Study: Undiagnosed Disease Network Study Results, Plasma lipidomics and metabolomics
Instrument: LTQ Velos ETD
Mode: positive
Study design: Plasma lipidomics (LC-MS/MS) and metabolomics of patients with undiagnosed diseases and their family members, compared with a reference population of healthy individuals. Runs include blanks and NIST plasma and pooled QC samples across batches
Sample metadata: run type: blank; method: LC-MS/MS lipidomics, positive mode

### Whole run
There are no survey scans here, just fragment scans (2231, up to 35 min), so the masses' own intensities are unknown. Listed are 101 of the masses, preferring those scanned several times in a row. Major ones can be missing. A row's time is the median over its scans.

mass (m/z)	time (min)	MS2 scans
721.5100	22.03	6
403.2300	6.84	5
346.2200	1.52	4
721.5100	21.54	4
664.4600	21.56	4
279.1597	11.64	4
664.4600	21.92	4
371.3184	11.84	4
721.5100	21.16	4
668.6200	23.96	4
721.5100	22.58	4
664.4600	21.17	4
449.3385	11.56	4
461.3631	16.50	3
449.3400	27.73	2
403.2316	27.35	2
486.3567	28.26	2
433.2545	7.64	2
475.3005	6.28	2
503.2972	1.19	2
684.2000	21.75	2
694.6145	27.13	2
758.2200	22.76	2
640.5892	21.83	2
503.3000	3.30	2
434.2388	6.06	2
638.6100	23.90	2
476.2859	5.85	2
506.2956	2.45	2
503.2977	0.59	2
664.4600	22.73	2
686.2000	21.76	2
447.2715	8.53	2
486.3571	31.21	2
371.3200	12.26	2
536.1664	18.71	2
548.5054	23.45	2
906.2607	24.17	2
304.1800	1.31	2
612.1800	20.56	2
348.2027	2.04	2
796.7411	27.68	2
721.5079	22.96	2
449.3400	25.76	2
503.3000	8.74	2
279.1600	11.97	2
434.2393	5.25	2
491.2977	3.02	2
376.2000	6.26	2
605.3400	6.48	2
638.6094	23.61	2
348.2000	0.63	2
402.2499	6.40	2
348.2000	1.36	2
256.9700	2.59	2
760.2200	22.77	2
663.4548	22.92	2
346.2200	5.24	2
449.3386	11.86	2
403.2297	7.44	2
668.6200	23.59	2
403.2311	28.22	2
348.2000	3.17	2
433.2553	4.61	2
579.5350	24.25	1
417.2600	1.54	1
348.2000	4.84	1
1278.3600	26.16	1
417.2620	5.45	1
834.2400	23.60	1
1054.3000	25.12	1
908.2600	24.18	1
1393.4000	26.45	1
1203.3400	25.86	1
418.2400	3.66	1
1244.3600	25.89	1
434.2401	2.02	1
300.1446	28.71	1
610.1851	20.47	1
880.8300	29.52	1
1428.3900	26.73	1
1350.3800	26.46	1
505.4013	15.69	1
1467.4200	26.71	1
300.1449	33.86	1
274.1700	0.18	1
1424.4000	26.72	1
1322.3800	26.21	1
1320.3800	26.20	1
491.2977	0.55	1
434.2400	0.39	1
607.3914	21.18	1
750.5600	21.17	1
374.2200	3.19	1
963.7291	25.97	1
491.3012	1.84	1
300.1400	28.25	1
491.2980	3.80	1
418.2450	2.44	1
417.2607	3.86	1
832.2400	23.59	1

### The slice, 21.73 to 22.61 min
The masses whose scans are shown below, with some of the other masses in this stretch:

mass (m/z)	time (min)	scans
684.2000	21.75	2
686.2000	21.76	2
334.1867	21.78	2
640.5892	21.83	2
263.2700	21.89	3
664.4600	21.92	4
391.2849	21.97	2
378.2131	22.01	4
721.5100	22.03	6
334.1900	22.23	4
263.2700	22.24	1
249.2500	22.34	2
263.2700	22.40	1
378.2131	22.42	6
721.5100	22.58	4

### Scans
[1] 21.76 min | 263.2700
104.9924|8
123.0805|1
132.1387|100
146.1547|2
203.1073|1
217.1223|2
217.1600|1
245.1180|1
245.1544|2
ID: Best ion formula, uncertain: C14H35N2O2+.
Assigned peaks: 132.1387 = C7H18NO+

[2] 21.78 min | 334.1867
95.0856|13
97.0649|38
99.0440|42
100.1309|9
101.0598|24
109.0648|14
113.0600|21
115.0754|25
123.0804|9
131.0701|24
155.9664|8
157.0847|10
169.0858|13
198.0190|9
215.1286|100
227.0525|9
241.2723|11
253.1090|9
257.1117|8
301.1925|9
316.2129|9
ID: Best ion formula, uncertain: C15H28NO7+. The call may need more than this one scan.
Assigned peaks: 215.1286 = C11H19O4+; 169.0858 = C9H13O3+; 131.0701 = C6H11O3+; 123.0804 = C8H11O+; 115.0754 = C6H11O2+; 113.0600 = C6H9O2+; 109.0648 = C7H9O+; 101.0598 = C5H9O2+; 99.0440 = C5H7O2+; 97.0649 = C6H9O+; 95.0856 = C7H11+

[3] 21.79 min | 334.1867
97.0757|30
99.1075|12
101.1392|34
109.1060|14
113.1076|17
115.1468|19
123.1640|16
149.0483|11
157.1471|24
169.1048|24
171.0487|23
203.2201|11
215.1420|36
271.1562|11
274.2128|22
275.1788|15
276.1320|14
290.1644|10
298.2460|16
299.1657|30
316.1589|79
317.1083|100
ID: By mass alone: 113.1076 C6H13N2+, 97.0757 C5H9N2+.

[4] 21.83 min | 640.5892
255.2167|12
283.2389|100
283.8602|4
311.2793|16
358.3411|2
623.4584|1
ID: Composition C39H78NO5+; not identified further. A better scan would help confirm this. Much of the strong signal is not assigned to this ion.

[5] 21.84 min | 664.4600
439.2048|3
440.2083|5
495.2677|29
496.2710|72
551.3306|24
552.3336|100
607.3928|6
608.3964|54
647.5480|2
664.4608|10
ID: Best ion formula, uncertain: C42H64O4P+. The selected precursor is its M+1 isotope peak.

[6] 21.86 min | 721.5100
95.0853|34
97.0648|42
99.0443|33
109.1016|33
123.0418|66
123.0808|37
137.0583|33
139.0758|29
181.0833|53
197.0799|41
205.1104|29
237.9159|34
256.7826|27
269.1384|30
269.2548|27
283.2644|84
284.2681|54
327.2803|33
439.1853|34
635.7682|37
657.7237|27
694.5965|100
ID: By mass alone: 123.0808 C8H11O+, 109.1016 C8H13+, 99.0443 C5H7O2+, 97.0648 C6H9O+, 95.0853 C7H11+.

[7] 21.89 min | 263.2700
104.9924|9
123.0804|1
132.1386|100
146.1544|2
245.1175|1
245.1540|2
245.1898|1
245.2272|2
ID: Best ion formula, uncertain: C14H35N2O2+.
Assigned peaks: 132.1386 = C7H18NO+

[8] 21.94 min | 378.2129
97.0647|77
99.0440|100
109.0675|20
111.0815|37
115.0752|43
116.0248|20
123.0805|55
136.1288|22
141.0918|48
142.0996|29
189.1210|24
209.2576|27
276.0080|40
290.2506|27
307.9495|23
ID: Best ion formula, uncertain: C17H32NO8+. A better scan would help confirm this.
Assigned peaks: 141.0918 = C8H13O2+; 123.0805 = C8H11O+; 115.0752 = C6H11O2+; 111.0815 = C7H11O+; 99.0440 = C5H7O2+; 97.0647 = C6H9O+

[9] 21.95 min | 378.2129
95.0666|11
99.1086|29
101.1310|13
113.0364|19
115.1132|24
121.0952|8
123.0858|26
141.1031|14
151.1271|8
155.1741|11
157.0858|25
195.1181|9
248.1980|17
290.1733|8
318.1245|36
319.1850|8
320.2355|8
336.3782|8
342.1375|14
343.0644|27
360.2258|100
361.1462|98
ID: Best ion formula, uncertain: C17H32NO8+. A better scan would help confirm this.

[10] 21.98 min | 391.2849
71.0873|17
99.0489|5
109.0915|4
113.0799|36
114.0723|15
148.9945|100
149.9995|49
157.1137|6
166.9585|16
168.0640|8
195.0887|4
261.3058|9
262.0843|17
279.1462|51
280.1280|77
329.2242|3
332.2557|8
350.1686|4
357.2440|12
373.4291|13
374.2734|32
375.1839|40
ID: Best ion formula, uncertain: C24H39O4+. Much of the strong signal is not assigned to this ion.

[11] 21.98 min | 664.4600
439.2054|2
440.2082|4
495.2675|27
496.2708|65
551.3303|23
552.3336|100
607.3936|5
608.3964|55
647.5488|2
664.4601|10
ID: Losses from the precursor: C4H8 to 608.3964. Candidate ion formulas, none certain: C41H62NO6+, score 0.10.

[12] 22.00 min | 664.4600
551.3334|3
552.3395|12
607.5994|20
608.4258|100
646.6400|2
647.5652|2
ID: Best ion formula, uncertain: C42H64O4P+. The selected precursor is its M+1 isotope peak.

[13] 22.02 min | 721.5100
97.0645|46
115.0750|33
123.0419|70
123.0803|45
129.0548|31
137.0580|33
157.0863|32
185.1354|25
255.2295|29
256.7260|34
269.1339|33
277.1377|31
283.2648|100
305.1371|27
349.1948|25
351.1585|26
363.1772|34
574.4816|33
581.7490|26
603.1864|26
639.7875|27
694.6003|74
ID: Best ion formula, uncertain: C38H73O12+.

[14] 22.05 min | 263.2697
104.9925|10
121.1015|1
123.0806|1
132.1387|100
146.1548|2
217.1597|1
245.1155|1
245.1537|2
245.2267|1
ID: Best ion formula, uncertain: C14H35N2O2+.
Assigned peaks: 132.1387 = C7H18NO+

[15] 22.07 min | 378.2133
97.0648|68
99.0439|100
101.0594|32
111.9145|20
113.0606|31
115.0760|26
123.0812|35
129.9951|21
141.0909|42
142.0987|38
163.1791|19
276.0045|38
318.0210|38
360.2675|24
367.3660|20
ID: Best ion formula, uncertain: C17H32NO8+. A better scan would help confirm this.
Assigned peaks: 141.0909 = C8H13O2+; 123.0812 = C8H11O+; 115.0760 = C6H11O2+; 113.0606 = C6H9O2+; 101.0594 = C5H9O2+; 99.0439 = C5H7O2+; 97.0648 = C6H9O+

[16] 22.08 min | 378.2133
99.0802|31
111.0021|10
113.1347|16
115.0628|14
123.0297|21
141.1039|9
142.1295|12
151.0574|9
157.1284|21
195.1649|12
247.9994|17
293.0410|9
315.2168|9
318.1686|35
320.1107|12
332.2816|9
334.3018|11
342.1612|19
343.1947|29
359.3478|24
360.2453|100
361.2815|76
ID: Best ion formula, uncertain: C17H32NO8+. A better scan would help confirm this.

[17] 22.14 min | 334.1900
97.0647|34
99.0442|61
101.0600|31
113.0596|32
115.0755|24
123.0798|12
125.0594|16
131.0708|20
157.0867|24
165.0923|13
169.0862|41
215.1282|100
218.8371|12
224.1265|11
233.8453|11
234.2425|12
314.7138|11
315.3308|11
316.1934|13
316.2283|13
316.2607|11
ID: By mass alone: 157.0867 C8H13O3+, 131.0708 C6H11O3+, 115.0755 C6H11O2+, 101.0600 C5H9O2+, 99.0442 C5H7O2+.

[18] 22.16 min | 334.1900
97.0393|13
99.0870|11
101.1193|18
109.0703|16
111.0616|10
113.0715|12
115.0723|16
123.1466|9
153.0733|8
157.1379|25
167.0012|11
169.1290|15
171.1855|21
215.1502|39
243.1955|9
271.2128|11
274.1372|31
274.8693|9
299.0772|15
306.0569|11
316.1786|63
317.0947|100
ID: Losses from the precursor: H2O to 316.1786. By mass alone: 171.1855 C10H23N2+, 113.0715 C5H9N2O+, 97.0393 C4H5N2O+.

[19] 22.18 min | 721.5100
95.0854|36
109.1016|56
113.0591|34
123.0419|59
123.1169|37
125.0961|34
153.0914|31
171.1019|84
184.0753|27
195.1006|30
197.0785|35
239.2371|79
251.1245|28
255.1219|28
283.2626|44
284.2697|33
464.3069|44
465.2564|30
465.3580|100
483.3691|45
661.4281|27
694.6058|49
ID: By mass alone: 171.1019 C9H15O3+, 125.0961 C8H13O+, 123.1169 C9H15+, 109.1016 C8H13+, 95.0854 C7H11+.

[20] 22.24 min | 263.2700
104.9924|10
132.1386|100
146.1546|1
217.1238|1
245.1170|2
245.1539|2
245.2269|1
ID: Best ion formula, uncertain: C14H35N2O2+.
Assigned peaks: 132.1386 = C7H18NO+

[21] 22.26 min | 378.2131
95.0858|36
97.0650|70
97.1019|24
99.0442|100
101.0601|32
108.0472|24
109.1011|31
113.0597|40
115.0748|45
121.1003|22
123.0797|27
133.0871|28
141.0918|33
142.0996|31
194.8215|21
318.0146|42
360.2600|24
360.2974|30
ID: Best ion formula, uncertain: C17H32NO8+. A better scan would help confirm this.
Assigned peaks: 141.0918 = C8H13O2+; 133.0871 = C6H13O3+; 115.0748 = C6H11O2+; 113.0597 = C6H9O2+; 109.1011 = C8H13+; 101.0601 = C5H9O2+; 99.0442 = C5H7O2+; 97.1019 = C7H13+; 97.0650 = C6H9O+; 95.0858 = C7H11+

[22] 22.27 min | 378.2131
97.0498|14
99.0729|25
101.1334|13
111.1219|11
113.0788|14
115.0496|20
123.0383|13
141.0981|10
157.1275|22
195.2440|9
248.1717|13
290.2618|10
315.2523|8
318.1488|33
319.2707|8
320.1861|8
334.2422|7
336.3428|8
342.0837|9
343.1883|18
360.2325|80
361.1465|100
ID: Best ion formula, uncertain: C17H32NO8+. A better scan would help confirm this.

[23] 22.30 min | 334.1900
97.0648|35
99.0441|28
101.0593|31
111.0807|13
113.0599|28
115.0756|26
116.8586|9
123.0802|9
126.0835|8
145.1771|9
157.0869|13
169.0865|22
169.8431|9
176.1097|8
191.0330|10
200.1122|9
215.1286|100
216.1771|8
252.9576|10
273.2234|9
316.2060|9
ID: By mass alone: 169.0865 C9H13O3+, 115.0756 C6H11O2+, 113.0599 C6H9O2+, 111.0807 C7H11O+, 99.0441 C5H7O2+, 97.0648 C6H9O+.

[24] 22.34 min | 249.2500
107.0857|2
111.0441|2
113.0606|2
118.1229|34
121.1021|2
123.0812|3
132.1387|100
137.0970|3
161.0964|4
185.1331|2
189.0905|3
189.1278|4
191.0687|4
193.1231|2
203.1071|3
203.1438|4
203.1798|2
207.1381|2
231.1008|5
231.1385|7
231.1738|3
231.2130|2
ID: Not annotated.

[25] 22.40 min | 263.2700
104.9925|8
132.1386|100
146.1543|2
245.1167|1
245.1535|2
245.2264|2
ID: Best ion formula, uncertain: C14H35N2O2+.
Assigned peaks: 132.1386 = C7H18NO+

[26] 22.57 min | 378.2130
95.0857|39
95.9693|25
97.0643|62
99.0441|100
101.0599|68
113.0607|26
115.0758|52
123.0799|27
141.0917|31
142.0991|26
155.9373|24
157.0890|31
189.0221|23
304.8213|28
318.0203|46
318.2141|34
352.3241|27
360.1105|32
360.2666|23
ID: Best ion formula, uncertain: C17H32NO8+. A better scan would help confirm this.
Assigned peaks: 157.0890 = C11H11N+•; 141.0917 = C8H13O2+; 123.0799 = C8H11O+; 115.0758 = C6H11O2+; 113.0607 = C6H9O2+; 101.0599 = C5H9O2+; 99.0441 = C5H7O2+; 97.0643 = C6H9O+; 95.0857 = C7H11+

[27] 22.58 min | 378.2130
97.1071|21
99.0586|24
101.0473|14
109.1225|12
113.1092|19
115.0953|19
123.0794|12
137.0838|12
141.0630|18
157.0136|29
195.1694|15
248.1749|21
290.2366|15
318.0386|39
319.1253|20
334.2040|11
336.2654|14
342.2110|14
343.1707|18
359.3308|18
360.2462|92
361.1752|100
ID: Best ion formula, uncertain: C17H32NO8+. A better scan would help confirm this.

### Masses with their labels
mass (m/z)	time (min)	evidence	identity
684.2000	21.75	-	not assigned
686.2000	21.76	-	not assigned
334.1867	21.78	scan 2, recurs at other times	tentatively C15H28NO7+ (perhaps background, or a peak's tail)
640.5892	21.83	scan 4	probably C39H78NO5+ (the spectrum may be mixed)
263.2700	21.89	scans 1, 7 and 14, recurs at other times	tentatively C14H35N2O2+ (perhaps background, or a peak's tail)
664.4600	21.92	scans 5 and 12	perhaps an isotope peak of C42H64O4P+
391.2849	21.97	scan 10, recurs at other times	tentatively C24H39O4+ (the spectrum may be mixed) (perhaps background, or a peak's tail)
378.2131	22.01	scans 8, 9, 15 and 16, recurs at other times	tentatively C17H32NO8+ (perhaps background, or a peak's tail)
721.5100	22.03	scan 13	tentatively C38H73O12+
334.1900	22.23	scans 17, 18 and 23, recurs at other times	not assigned (perhaps background, or a peak's tail)
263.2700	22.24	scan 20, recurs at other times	tentatively C14H35N2O2+ (perhaps background, or a peak's tail)
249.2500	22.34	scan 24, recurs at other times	not assigned (perhaps background, or a peak's tail)
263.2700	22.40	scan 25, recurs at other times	tentatively C14H35N2O2+ (perhaps background, or a peak's tail)
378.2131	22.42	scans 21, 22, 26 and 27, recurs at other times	tentatively C17H32NO8+ (perhaps background, or a peak's tail)
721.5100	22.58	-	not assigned